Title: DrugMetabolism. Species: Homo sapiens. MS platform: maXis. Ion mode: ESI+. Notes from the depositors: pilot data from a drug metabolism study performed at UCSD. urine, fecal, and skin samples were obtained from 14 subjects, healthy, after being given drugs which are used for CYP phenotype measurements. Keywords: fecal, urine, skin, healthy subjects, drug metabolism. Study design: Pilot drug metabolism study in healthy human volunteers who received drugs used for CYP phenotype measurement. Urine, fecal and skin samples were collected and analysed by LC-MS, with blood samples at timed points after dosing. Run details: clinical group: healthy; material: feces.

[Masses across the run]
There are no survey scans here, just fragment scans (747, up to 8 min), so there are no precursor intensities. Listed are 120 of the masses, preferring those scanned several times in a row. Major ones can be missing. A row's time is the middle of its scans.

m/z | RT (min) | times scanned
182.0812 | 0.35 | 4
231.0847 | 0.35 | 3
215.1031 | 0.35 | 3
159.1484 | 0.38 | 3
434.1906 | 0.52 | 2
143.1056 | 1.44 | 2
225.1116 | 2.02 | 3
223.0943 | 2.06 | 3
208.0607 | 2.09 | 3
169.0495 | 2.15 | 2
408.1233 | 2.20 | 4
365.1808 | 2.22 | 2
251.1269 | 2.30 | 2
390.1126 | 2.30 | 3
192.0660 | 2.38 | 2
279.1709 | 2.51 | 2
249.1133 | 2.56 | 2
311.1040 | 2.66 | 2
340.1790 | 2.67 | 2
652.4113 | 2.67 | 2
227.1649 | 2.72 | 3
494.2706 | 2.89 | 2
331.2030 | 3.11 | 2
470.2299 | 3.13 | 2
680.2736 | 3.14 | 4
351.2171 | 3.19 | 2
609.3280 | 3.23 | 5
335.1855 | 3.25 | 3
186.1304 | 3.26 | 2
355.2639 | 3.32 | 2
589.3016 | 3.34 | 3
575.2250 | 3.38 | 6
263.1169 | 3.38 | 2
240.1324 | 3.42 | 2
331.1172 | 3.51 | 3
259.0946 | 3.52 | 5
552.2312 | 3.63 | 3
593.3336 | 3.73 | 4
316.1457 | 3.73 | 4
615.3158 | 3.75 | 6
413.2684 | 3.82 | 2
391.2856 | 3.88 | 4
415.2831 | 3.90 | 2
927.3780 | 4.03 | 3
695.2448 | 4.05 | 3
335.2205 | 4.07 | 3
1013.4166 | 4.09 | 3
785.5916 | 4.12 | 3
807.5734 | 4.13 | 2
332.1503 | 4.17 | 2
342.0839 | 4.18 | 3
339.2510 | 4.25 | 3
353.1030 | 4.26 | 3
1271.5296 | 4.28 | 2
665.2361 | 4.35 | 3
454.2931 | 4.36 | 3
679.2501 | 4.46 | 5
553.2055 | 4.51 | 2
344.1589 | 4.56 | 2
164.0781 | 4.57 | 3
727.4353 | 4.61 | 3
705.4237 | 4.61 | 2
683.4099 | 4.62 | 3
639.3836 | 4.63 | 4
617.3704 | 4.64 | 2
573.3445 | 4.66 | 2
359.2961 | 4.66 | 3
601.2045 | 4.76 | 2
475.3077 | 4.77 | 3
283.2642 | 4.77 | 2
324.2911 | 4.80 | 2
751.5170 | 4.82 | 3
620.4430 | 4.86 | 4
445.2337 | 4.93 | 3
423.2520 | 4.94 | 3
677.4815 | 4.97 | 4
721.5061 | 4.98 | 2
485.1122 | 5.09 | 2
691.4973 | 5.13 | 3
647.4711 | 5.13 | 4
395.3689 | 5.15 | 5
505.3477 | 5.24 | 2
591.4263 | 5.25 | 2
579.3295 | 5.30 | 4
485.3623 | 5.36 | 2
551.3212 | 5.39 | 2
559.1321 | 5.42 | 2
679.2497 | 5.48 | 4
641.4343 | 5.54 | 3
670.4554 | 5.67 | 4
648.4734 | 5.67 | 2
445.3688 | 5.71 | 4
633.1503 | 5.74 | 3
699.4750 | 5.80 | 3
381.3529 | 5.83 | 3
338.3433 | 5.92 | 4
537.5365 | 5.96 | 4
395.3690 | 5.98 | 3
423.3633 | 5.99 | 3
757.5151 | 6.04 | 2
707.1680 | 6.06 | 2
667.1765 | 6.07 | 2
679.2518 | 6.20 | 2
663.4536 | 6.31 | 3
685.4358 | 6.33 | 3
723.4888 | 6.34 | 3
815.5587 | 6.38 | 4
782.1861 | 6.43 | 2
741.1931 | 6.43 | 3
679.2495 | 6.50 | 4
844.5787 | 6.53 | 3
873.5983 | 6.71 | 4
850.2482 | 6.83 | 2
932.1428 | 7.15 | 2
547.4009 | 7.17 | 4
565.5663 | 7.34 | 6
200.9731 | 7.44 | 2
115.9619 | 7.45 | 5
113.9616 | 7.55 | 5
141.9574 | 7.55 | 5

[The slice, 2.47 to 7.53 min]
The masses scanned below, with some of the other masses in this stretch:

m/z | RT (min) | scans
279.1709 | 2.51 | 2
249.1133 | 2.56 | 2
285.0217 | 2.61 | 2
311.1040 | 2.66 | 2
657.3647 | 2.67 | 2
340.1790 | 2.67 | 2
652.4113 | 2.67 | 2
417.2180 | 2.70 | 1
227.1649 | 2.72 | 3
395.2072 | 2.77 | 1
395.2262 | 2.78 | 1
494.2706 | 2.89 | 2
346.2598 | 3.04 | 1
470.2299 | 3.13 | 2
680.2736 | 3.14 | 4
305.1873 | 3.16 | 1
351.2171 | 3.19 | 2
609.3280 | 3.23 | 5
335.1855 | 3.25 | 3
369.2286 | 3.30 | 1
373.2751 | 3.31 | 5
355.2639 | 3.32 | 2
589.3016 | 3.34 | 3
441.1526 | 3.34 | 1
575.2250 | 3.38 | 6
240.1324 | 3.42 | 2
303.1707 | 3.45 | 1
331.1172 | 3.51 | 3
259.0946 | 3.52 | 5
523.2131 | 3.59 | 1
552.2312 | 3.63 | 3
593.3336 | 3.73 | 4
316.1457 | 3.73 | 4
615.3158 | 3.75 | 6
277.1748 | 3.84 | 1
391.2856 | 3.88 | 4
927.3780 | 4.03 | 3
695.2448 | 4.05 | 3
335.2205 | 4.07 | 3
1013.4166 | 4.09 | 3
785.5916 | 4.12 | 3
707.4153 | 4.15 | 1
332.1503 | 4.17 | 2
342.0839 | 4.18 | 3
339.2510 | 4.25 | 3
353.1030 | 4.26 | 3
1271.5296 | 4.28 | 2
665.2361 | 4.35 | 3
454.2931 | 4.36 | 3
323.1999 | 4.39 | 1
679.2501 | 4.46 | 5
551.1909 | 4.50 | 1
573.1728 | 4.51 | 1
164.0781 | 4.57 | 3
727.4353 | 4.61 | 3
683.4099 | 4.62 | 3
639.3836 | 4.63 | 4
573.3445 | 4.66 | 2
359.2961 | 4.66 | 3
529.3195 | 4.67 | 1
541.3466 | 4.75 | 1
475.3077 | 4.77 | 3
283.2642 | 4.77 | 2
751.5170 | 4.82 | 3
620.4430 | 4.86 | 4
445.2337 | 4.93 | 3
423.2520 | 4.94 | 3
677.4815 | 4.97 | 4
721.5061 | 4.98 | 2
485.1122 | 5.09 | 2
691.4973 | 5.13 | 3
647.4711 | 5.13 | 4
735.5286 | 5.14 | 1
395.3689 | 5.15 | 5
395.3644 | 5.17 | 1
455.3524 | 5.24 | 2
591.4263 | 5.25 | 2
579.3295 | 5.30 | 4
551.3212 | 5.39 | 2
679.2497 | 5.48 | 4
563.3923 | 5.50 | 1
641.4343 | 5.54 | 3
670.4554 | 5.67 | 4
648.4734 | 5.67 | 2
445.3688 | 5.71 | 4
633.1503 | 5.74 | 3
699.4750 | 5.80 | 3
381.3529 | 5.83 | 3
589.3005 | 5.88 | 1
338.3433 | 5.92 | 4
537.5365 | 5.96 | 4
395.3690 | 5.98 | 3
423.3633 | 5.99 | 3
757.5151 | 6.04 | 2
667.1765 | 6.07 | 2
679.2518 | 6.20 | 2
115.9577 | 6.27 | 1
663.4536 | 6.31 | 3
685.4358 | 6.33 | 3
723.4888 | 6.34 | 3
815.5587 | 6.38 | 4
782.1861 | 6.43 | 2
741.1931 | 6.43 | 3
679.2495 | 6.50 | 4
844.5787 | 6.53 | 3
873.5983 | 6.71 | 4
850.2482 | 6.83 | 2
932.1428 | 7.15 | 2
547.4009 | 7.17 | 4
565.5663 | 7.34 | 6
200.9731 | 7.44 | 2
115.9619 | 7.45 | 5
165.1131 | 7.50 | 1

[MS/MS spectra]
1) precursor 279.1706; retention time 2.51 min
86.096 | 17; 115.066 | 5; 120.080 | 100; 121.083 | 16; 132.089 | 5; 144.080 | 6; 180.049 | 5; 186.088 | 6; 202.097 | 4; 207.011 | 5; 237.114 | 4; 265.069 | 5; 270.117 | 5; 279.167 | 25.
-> [M+H]+ of C15H22N2O3; a weak lead is H-Ile-Phe, CCC(C)C(N)C(=O)NC(Cc1ccccc1)C(=O)O or something close to it. Likely class: Carboxylic acids and derivatives. A better scan would help confirm this.
Candidates for C15H22N2O3 [M+H]+, with the chance of each:
H-Ile-Phe, CCC(C)C(N)C(=O)NC(Cc1ccccc1)C(=O)O 0.26
H-Leu-Phe-OH, CC(C)CC(N)C(=O)NC(Cc1ccccc1)C(=O)O 0.16
something else 0.58
Annotated peaks:
279.167 C15H23N2O3+ precursor
144.080 C10H10N+
120.080 C8H10N+
86.096 C5H12N+

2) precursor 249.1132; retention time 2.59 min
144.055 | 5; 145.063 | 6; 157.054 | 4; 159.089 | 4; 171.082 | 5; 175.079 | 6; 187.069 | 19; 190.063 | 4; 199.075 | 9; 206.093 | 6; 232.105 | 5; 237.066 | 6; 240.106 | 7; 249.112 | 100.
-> The ion is C14H17O4+. A better scan would help confirm this.

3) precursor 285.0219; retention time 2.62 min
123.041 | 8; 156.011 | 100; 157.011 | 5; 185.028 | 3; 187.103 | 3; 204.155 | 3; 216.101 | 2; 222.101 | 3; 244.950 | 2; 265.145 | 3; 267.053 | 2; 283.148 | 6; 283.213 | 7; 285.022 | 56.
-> [M+H]+ of C10H9ClN4O2S; best candidate, uncertain: Sulfaclozine, Nc1ccc(S(=O)(=O)Nc2cncc(Cl)n2)cc1. Likely class: Benzene and substituted derivatives.
Candidates for C10H9ClN4O2S [M+H]+, with the chance of each:
Sulfaclozine, Nc1ccc(S(=O)(=O)Nc2cncc(Cl)n2)cc1 0.58
Sulfachloropyridazine, Nc1ccc(S(=O)(=O)Nc2ccc(Cl)nn2)cc1 0.27
something else 0.15
Annotated peaks:
285.022 C10H10ClN4O2S+ precursor
156.011 C6H6NO2S+

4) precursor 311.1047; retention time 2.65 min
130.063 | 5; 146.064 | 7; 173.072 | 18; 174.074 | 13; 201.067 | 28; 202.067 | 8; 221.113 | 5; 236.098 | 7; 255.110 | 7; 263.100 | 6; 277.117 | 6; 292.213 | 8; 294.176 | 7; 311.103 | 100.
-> Formula candidates: C14H19N2O4S+, score 0.11. Neutral losses: H2S to 277.117, CH4S to 263.100.

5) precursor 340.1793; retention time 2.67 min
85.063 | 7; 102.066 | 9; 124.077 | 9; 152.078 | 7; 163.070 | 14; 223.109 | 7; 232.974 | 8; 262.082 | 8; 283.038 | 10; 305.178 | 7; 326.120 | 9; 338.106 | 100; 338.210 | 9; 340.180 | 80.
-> Fragments with one fitting formula: 124.077 C7H10NO+.

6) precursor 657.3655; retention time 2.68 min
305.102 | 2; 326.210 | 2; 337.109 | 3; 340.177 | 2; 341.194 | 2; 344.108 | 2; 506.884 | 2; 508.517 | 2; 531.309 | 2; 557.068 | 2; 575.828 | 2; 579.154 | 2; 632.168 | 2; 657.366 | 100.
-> Tentative composition C28H58NaO15+. Another ion of the same compound would help confirm this.

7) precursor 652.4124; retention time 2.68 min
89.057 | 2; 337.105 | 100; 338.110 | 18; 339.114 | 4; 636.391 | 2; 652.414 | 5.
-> Tentative composition C28H62NO15+. A better scan would help confirm this.

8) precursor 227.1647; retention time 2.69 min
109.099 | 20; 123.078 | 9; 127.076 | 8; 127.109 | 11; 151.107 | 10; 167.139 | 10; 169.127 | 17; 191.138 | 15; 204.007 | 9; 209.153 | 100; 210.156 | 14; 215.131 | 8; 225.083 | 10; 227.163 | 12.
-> Ion C13H23O3+, likely [M+H]+ of C13H22O3; structure open.
Annotated peaks:
227.163 C13H23O3+ precursor
209.153 C13H21O2+ loss of H2O
127.076 C7H11O2+
123.078 C8H11O+

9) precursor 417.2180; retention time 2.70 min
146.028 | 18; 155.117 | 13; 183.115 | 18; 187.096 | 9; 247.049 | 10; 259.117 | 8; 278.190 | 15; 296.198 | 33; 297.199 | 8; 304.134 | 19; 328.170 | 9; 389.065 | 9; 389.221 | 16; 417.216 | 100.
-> Neutral losses: CO to 389.221.

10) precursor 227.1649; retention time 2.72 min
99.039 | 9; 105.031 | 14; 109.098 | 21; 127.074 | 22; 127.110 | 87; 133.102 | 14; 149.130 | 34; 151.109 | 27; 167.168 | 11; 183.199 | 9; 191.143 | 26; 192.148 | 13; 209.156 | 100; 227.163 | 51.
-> Ion C13H23O3+, likely [M+H]+ of C13H22O3; structure open.

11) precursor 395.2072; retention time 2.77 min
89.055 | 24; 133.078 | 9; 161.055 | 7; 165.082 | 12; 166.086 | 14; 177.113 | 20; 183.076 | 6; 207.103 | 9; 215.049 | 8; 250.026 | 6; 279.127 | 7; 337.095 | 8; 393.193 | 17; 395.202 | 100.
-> Tentative composition C19H32NaO7+. Another ion of the same compound would help confirm this.

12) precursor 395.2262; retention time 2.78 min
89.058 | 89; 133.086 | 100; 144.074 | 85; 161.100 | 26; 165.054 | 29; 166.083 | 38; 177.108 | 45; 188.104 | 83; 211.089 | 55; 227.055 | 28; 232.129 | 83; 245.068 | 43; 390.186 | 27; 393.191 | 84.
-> Fragments with one fitting formula: 89.058 C4H9O2+. Often a marker: 89.058 (polyethylene glycol unit); isomers are possible.

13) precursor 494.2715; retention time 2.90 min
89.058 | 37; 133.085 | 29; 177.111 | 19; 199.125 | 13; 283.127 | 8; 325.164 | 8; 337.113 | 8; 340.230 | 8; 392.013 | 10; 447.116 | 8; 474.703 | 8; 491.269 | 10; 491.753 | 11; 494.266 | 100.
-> Fragments with one fitting formula: 89.058 C4H9O2+. Often a marker: 89.058 (polyethylene glycol unit); isomers are possible.

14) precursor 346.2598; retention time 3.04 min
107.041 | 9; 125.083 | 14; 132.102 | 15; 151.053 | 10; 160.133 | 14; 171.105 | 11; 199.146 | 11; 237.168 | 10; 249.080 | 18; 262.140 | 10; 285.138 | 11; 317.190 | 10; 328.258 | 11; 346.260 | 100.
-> The ion is C18H36NO5+. A better scan would help confirm this.

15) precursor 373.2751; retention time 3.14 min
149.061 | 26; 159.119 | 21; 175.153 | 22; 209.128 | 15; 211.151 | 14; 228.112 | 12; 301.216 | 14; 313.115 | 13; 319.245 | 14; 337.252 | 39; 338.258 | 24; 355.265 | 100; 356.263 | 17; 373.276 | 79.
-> Tentative composition C24H37O3+.

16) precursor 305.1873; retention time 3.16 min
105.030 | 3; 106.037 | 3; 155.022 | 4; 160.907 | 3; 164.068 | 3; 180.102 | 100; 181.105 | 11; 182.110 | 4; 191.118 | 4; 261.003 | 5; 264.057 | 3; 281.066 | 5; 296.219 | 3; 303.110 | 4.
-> [M+H]+ of C17H24N2O3; best candidate, uncertain: methyl (2S)-2-(cyclohexylcarbamoylamino)-3-phenylpropanoate, COC(=O)C(Cc1ccccc1)NC(=O)NC1CCCCC1. A better scan would help confirm this.
Candidates for C17H24N2O3 [M+H]+, with the chance of each:
methyl (2S)-2-(cyclohexylcarbamoylamino)-3-phenylpropanoate, COC(=O)C(Cc1ccccc1)NC(=O)NC1CCCCC1 0.58
something else 0.42
Annotated peaks:
180.102 C10H14NO2+

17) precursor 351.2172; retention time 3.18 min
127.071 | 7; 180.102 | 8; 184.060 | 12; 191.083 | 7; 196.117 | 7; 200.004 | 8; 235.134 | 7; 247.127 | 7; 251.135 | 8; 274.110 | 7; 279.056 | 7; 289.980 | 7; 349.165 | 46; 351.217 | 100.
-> Tentative composition C18H32NaO5+. A better scan would help confirm this.

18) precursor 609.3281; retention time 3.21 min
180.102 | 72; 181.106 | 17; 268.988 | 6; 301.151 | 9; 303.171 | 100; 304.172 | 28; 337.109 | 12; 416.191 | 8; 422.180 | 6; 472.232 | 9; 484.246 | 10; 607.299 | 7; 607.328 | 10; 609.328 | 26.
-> Ion C33H45N4O7+, likely [M+H]+ of C33H44N4O7; structure open. Likely class: Tetrapyrroles and derivatives. A better scan would help confirm this.
Candidates for C33H44N4O7 [M+H]+, with the chance of each:
CCC1=C(C)C(Cc2[nH]c(Cc3[nH]c(CC4NC(=O)C(C)=C4CCO)c(C)c3CCC(=O)O)c(CCC(=O)O)c2C)NC1=O 0.22
CC=C1C(=O)NC(Cc2[nH]c(Cc3[nH]c(=CC4NC(=O)C(C)C4CC)c(=CO)c3CCC(=O)O)c(CCC(=O)O)c2C)C1C 0.03
CCC1C(=O)NC(Cc2[nH]c(Cc3[nH]c(C=C4NC(=O)C(C)C4CC)c(C)c3CCC(=O)O)c(CCC(=O)O)c2C)C1=CO 0.03
something else 0.72
Annotated peaks:
609.328 C33H45N4O7+ precursor
472.232 C26H34NO7+
337.109 C14H17N4O6+
180.102 C10H14NO2+

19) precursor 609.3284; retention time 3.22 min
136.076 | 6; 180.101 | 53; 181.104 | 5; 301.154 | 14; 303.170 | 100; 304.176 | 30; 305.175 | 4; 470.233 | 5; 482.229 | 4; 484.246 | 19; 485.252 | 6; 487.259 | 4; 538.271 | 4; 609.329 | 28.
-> Ion C33H45N4O7+, likely [M+H]+ of C33H44N4O7; structure open. Likely class: Tetrapyrroles and derivatives. A better scan would help confirm this.
Candidates for C33H44N4O7 [M+H]+, with the chance of each:
CCC1=C(C)C(Cc2[nH]c(Cc3[nH]c(CC4NC(=O)C(C)=C4CCO)c(C)c3CCC(=O)O)c(CCC(=O)O)c2C)NC1=O 0.22
CC=C1C(=O)NC(Cc2[nH]c(Cc3[nH]c(=CC4NC(=O)C(C)C4CC)c(=CO)c3CCC(=O)O)c(CCC(=O)O)c2C)C1C 0.03
CCC1C(=O)NC(Cc2[nH]c(Cc3[nH]c(C=C4NC(=O)C(C)C4CC)c(C)c3CCC(=O)O)c(CCC(=O)O)c2C)C1=CO 0.03
something else 0.72
Annotated peaks:
609.329 C33H45N4O7+ precursor
538.271 C33H36N3O4+
487.259 C30H35N2O4+
470.233 C30H32NO4+
301.154 C17H21N2O3+
180.101 C10H14NO2+
136.076 C8H10NO+

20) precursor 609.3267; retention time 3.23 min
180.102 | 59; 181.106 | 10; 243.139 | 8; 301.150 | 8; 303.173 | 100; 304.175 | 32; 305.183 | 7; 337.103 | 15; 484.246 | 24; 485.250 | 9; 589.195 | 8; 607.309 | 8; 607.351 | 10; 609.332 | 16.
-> Ion C33H45N4O7+, likely [M+H]+ of C33H44N4O7; structure open. Likely class: Tetrapyrroles and derivatives. A better scan would help confirm this.
Candidates for C33H44N4O7 [M+H]+, with the chance of each:
CCC1=C(C)C(Cc2[nH]c(Cc3[nH]c(CC4NC(=O)C(C)=C4CCO)c(C)c3CCC(=O)O)c(CCC(=O)O)c2C)NC1=O 0.22
CC=C1C(=O)NC(Cc2[nH]c(Cc3[nH]c(=CC4NC(=O)C(C)C4CC)c(=CO)c3CCC(=O)O)c(CCC(=O)O)c2C)C1C 0.03
CCC1C(=O)NC(Cc2[nH]c(Cc3[nH]c(C=C4NC(=O)C(C)C4CC)c(C)c3CCC(=O)O)c(CCC(=O)O)c2C)C1=CO 0.03
something else 0.72
Annotated peaks:
609.332 C33H45N4O7+ precursor
303.173 C22H23O+
301.150 C12H21N4O5+
243.139 C16H19O2+
180.102 C10H14NO2+

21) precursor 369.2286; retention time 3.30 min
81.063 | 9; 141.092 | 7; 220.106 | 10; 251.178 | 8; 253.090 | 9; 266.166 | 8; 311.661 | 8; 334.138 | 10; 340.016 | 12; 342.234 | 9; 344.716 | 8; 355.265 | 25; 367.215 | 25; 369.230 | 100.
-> Tentative composition C20H33O6+. Another ion of the same compound would help confirm this.

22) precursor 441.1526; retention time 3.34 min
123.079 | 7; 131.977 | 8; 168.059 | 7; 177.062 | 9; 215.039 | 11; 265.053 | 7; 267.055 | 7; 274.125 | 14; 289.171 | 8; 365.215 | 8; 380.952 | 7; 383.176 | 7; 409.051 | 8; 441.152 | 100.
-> Tentative composition C22H26NaO8+. A better scan would help confirm this.

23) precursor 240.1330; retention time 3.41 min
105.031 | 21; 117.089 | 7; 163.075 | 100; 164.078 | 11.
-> Formula candidates: C11H18N3O3+, score 0.21.

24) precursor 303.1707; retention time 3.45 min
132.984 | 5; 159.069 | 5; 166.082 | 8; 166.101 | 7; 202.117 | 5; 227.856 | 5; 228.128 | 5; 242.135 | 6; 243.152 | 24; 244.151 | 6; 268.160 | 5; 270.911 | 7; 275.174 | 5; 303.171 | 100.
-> Tentative composition C17H23N2O3+. A better scan would help confirm this.

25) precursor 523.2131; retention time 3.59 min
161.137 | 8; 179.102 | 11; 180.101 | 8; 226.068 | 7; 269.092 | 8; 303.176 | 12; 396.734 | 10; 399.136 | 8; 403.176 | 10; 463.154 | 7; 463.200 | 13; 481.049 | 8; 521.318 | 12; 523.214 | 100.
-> Tentative composition C24H36NaO11+. A better scan would help confirm this.

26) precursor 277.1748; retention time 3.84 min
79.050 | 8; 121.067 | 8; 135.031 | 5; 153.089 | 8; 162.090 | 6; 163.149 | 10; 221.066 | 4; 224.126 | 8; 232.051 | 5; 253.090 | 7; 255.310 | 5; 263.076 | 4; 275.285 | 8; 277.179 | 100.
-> Tentative composition C15H26NaO3+. A better scan would help confirm this.

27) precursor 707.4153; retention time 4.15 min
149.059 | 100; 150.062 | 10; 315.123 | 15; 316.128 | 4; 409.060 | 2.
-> Unknown.

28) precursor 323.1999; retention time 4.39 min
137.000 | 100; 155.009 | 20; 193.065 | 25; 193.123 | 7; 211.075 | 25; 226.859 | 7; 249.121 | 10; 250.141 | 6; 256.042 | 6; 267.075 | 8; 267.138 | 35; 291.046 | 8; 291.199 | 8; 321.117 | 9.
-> Ion C15H32O5P+, likely [M+H]+ of C15H31O5P; structure open. A better scan would help confirm this.
Annotated peaks:
193.123 C12H17O2+
155.009 C3H8O5P+
137.000 C3H6O4P+

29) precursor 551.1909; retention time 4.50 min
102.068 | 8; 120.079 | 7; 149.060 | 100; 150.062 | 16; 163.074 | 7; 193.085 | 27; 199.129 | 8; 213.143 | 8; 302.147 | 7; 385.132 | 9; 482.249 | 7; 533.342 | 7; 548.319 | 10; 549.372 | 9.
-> Ion C30H31O10+, likely [M+H]+ of C30H30O10; structure open. Likely class: Benzene and substituted derivatives. A better scan would help confirm this.
Candidates for C30H30O10 [M+H]+, with the chance of each:
O=C(OCCOCCOC(=O)c1ccccc1C(=O)OCCOCCOC(=O)c1ccccc1)c1ccccc1 (in silico) 0.19
something else 0.81
Annotated peaks:
193.085 C11H13O3+
163.074 C10H11O2+
149.060 C9H9O2+

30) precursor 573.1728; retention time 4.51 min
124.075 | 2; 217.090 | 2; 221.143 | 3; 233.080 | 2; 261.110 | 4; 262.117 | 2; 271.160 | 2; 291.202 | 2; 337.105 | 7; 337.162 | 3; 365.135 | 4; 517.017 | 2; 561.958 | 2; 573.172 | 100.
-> Appears at about the same time as scan 29, and together they fit one molecule, C30H30O10, as [M+H]+ there and [M+Na]+ here. The ion is then C30H30NaO10+.

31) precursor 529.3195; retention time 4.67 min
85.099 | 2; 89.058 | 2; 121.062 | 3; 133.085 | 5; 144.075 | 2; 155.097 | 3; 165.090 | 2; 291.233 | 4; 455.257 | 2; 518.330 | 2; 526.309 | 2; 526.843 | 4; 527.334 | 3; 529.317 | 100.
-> Fragments with one fitting formula: 89.058 C4H9O2+, 85.099 C6H13+. Often a marker: 89.058 (polyethylene glycol unit); isomers are possible.

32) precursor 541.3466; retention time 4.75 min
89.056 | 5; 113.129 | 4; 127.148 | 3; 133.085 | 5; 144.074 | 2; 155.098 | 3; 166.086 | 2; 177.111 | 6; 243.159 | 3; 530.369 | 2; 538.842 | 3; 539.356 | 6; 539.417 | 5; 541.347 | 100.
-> Fragments with one fitting formula: 144.074 C5H10N3O2+, 127.148 C9H19+.

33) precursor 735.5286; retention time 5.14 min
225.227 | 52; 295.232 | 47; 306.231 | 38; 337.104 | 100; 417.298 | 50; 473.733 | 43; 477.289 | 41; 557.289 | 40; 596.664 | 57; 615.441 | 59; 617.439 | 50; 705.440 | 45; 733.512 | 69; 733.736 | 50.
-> Tentative composition C37H76NaO12+. Another ion of the same compound would help confirm this.

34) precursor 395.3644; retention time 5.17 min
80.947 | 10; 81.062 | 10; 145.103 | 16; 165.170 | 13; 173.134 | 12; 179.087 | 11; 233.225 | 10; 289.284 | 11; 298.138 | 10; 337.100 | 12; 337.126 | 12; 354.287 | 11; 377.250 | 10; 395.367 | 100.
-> Tentative composition C29H47+. A better scan would help confirm this.

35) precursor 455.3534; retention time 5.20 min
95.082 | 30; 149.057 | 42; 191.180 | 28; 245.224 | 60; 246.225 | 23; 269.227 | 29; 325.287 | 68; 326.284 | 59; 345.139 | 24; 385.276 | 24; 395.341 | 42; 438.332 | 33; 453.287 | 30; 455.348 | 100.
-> Tentative composition C30H47O3+. Some main peaks are unassigned, so the spectrum may be mixed.

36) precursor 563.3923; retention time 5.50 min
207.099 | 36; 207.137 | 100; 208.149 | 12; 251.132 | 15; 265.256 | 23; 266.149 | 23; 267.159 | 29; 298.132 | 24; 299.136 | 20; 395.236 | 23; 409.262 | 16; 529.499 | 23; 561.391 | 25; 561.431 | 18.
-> No annotation.

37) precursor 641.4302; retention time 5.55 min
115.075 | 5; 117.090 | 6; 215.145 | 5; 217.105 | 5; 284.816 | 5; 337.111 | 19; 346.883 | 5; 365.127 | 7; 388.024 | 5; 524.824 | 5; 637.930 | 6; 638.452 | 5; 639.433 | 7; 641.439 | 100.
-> No confident match or formula.

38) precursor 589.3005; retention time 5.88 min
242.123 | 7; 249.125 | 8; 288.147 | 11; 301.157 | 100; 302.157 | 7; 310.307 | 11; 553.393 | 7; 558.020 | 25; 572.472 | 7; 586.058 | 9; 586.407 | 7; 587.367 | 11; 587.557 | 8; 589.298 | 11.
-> Ion C33H41N4O6+, likely [M+H]+ of C33H40N4O6; structure open. A better scan would help confirm this.
Candidates for C33H40N4O6 [M+H]+, with the chance of each:
CCC1=C(C)C(=Cc2[nH]c(Cc3[nH]c(C=C4NC(=O)C(CC)=C4C)c(C)c3CCC(=O)O)c(CCC(=O)O)c2C)NC1=O 0.18
CCC1=C(C)C(=Cc2[nH]c(Cc3[nH]c(C=C4NC(=O)C(C)=C4CC)c(C)c3CCC(=O)O)c(CCC(=O)O)c2C)NC1=O 0.14
CCC1=C(C)C(=O)N=C1Cc1[nH]c(Cc2[nH]c(CC3=NC(=O)C(C)=C3CC)c(C)c2CCC(=O)O)c(CCC(=O)O)c1C 0.05
CCC1=C(C)C(=O)NC1=Cc1[nH]c(Cc2[nH]c(CC3=NC(=O)C(C)=C3CC)c(CCC(=O)O)c2C)c(C)c1CCC(=O)O 0.03
something else 0.60
Annotated peaks:
589.298 C33H41N4O6+ precursor
302.157 C14H24NO6+
301.157 C22H21O+
288.147 C19H18N3+

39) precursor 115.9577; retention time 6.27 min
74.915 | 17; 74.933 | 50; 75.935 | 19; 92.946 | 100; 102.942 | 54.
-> Reads as inorganic or metal-containing ion. A better scan would help confirm this.

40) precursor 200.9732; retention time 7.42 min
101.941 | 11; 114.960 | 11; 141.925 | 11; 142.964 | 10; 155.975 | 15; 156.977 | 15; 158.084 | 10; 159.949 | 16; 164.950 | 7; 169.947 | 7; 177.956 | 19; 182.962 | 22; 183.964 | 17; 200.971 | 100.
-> Reads as inorganic or metal-containing ion. A better scan would help confirm this.

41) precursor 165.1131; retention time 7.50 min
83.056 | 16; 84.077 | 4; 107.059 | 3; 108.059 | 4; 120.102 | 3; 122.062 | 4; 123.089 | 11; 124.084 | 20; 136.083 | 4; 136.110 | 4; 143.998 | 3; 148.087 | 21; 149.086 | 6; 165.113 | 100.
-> The ion is C8H13N4+. A better scan would help confirm this.

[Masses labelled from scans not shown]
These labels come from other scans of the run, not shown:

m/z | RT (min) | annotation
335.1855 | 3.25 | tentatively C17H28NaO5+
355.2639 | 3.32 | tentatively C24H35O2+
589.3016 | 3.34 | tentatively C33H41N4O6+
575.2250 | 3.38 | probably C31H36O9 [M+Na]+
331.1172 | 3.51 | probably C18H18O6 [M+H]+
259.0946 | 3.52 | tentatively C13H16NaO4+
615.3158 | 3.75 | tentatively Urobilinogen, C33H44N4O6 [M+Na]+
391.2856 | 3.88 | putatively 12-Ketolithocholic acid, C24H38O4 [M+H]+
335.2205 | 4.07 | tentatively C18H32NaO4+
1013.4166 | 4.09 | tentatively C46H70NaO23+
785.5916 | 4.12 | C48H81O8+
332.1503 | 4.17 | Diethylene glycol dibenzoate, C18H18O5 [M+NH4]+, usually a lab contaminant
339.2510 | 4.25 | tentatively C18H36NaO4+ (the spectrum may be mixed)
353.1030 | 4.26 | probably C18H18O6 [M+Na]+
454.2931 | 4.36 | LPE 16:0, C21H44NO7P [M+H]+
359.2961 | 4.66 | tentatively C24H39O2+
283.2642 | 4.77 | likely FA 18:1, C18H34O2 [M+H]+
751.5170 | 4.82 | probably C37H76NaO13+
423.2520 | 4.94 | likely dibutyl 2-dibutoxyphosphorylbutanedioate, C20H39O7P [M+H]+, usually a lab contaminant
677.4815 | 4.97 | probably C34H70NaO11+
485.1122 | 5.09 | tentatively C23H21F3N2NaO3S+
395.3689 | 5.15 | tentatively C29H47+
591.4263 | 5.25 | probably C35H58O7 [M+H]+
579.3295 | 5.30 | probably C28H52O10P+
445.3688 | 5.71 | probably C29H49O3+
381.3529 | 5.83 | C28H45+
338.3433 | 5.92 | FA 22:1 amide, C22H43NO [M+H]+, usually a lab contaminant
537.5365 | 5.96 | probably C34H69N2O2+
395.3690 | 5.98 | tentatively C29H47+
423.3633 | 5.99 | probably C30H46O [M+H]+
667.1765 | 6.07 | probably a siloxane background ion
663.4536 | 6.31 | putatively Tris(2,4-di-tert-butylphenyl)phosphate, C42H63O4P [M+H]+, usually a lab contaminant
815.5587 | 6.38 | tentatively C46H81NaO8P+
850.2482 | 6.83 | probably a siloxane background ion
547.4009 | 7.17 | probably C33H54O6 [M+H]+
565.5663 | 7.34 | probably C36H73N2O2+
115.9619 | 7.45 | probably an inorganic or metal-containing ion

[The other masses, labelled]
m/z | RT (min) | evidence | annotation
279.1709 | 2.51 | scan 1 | tentatively H-Ile-Phe or an isomer, C15H22N2O3 [M+H]+
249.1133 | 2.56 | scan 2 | probably C14H17O4+
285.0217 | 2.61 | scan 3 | tentatively Sulfaclozine, C10H9ClN4O2S [M+H]+, often an added standard
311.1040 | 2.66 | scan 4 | unknown
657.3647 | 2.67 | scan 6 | tentatively C28H58NaO15+
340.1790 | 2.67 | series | likely a PEG-type polymer or detergent, one of a series 44.026 Da apart in neutral mass
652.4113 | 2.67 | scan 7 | tentatively C28H62NO15+
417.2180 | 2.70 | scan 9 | unknown
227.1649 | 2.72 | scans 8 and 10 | probably C13H22O3 [M+H]+
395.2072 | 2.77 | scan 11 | tentatively C19H32NaO7+
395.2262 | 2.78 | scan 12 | unknown
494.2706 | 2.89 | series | likely a PEG-type polymer or detergent, one of a series 44.026 Da apart in neutral mass
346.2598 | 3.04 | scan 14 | probably C18H36NO5+
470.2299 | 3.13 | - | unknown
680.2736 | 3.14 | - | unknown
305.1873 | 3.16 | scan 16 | tentatively methyl (2S)-2-(cyclohexylcarbamoylamino)-3-phenylpropanoate, C17H24N2O3 [M+H]+
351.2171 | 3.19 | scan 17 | tentatively C18H32NaO5+
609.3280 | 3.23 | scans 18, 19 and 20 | probably C33H44N4O7 [M+H]+
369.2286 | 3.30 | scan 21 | tentatively C20H33O6+
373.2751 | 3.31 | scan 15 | tentatively C24H37O3+
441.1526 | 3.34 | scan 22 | tentatively C22H26NaO8+
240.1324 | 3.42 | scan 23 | unknown
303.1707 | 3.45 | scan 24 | tentatively C17H23N2O3+
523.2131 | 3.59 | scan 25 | tentatively C24H36NaO11+
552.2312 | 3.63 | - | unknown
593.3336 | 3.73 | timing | probably [M+H]+ of the molecule that gives 615.3158 (tentatively Urobilinogen)
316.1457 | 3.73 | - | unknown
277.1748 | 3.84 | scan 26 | tentatively C15H26NaO3+
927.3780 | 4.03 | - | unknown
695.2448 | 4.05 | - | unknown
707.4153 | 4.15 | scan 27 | unknown
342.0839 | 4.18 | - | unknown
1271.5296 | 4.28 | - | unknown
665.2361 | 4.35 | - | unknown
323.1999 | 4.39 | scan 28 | probably C15H31O5P [M+H]+
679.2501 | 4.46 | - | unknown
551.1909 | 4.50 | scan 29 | probably C30H30O10 [M+H]+
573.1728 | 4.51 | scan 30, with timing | probably [M+Na]+ of the molecule that gives 551.1909 (C30H30O10)
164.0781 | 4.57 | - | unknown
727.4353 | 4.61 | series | likely a PEG-type polymer or detergent, one of a series 44.026 Da apart in neutral mass
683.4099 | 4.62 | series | likely a PEG-type polymer or detergent, one of a series 44.026 Da apart in neutral mass
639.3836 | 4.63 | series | likely a PEG-type polymer or detergent, one of a series 44.026 Da apart in neutral mass
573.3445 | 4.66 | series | likely a PEG-type polymer or detergent, one of a series 44.026 Da apart in neutral mass
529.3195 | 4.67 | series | likely a PEG-type polymer or detergent, one of a series 44.026 Da apart in neutral mass
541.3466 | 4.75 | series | likely a PEG-type polymer or detergent, one of a series 44.026 Da apart in neutral mass
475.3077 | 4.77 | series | likely a PEG-type polymer or detergent, one of a series 44.026 Da apart in neutral mass
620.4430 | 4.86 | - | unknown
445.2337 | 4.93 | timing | probably [M+Na]+ of the molecule that gives 423.2520 (likely dibutyl 2-dibutoxyphosphorylbutanedioate), usually a lab contaminant
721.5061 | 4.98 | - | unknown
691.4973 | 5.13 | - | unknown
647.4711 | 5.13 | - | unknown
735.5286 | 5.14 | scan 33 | tentatively C37H76NaO12+
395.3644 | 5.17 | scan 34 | tentatively C29H47+
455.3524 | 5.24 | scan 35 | tentatively C30H47O3+ (the spectrum may be mixed)
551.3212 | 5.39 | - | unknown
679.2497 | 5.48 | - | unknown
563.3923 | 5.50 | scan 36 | unknown
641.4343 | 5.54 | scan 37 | unknown
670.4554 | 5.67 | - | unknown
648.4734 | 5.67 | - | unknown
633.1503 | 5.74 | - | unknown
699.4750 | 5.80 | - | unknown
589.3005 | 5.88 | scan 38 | probably C33H40N4O6 [M+H]+
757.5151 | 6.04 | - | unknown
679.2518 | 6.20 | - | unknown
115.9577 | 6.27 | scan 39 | probably an inorganic or metal-containing ion
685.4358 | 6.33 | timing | probably [M+Na]+ of the molecule that gives 663.4536 (putatively Tris(2,4-di-tert-butylphenyl)phosphate), usually a lab contaminant
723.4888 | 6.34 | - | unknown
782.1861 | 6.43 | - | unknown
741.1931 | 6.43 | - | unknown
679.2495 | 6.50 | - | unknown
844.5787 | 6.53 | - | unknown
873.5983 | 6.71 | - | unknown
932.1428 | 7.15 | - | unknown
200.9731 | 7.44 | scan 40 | probably an inorganic or metal-containing ion
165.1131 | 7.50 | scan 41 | probably C8H13N4+

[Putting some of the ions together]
- At 3.75 min, 2 masses probably come from one molecule, tentatively Urobilinogen (C33H44N4O6): 615.3158 [M+Na]+ and 593.3336 [M+H]+.
- At 4.50 min, 2 masses probably come from one molecule, C30H30O10: 551.1909 [M+H]+ and 573.1728 [M+Na]+.
- At 4.94 min, 2 masses probably come from one molecule, likely dibutyl 2-dibutoxyphosphorylbutanedioate (C20H39O7P), usually a lab contaminant: 423.2520 [M+H]+ and 445.2337 [M+Na]+.
- At 6.31 min, 2 masses probably come from one molecule, putatively Tris(2,4-di-tert-butylphenyl)phosphate (C42H63O4P), usually a lab contaminant: 663.4536 [M+H]+ and 685.4358 [M+Na]+.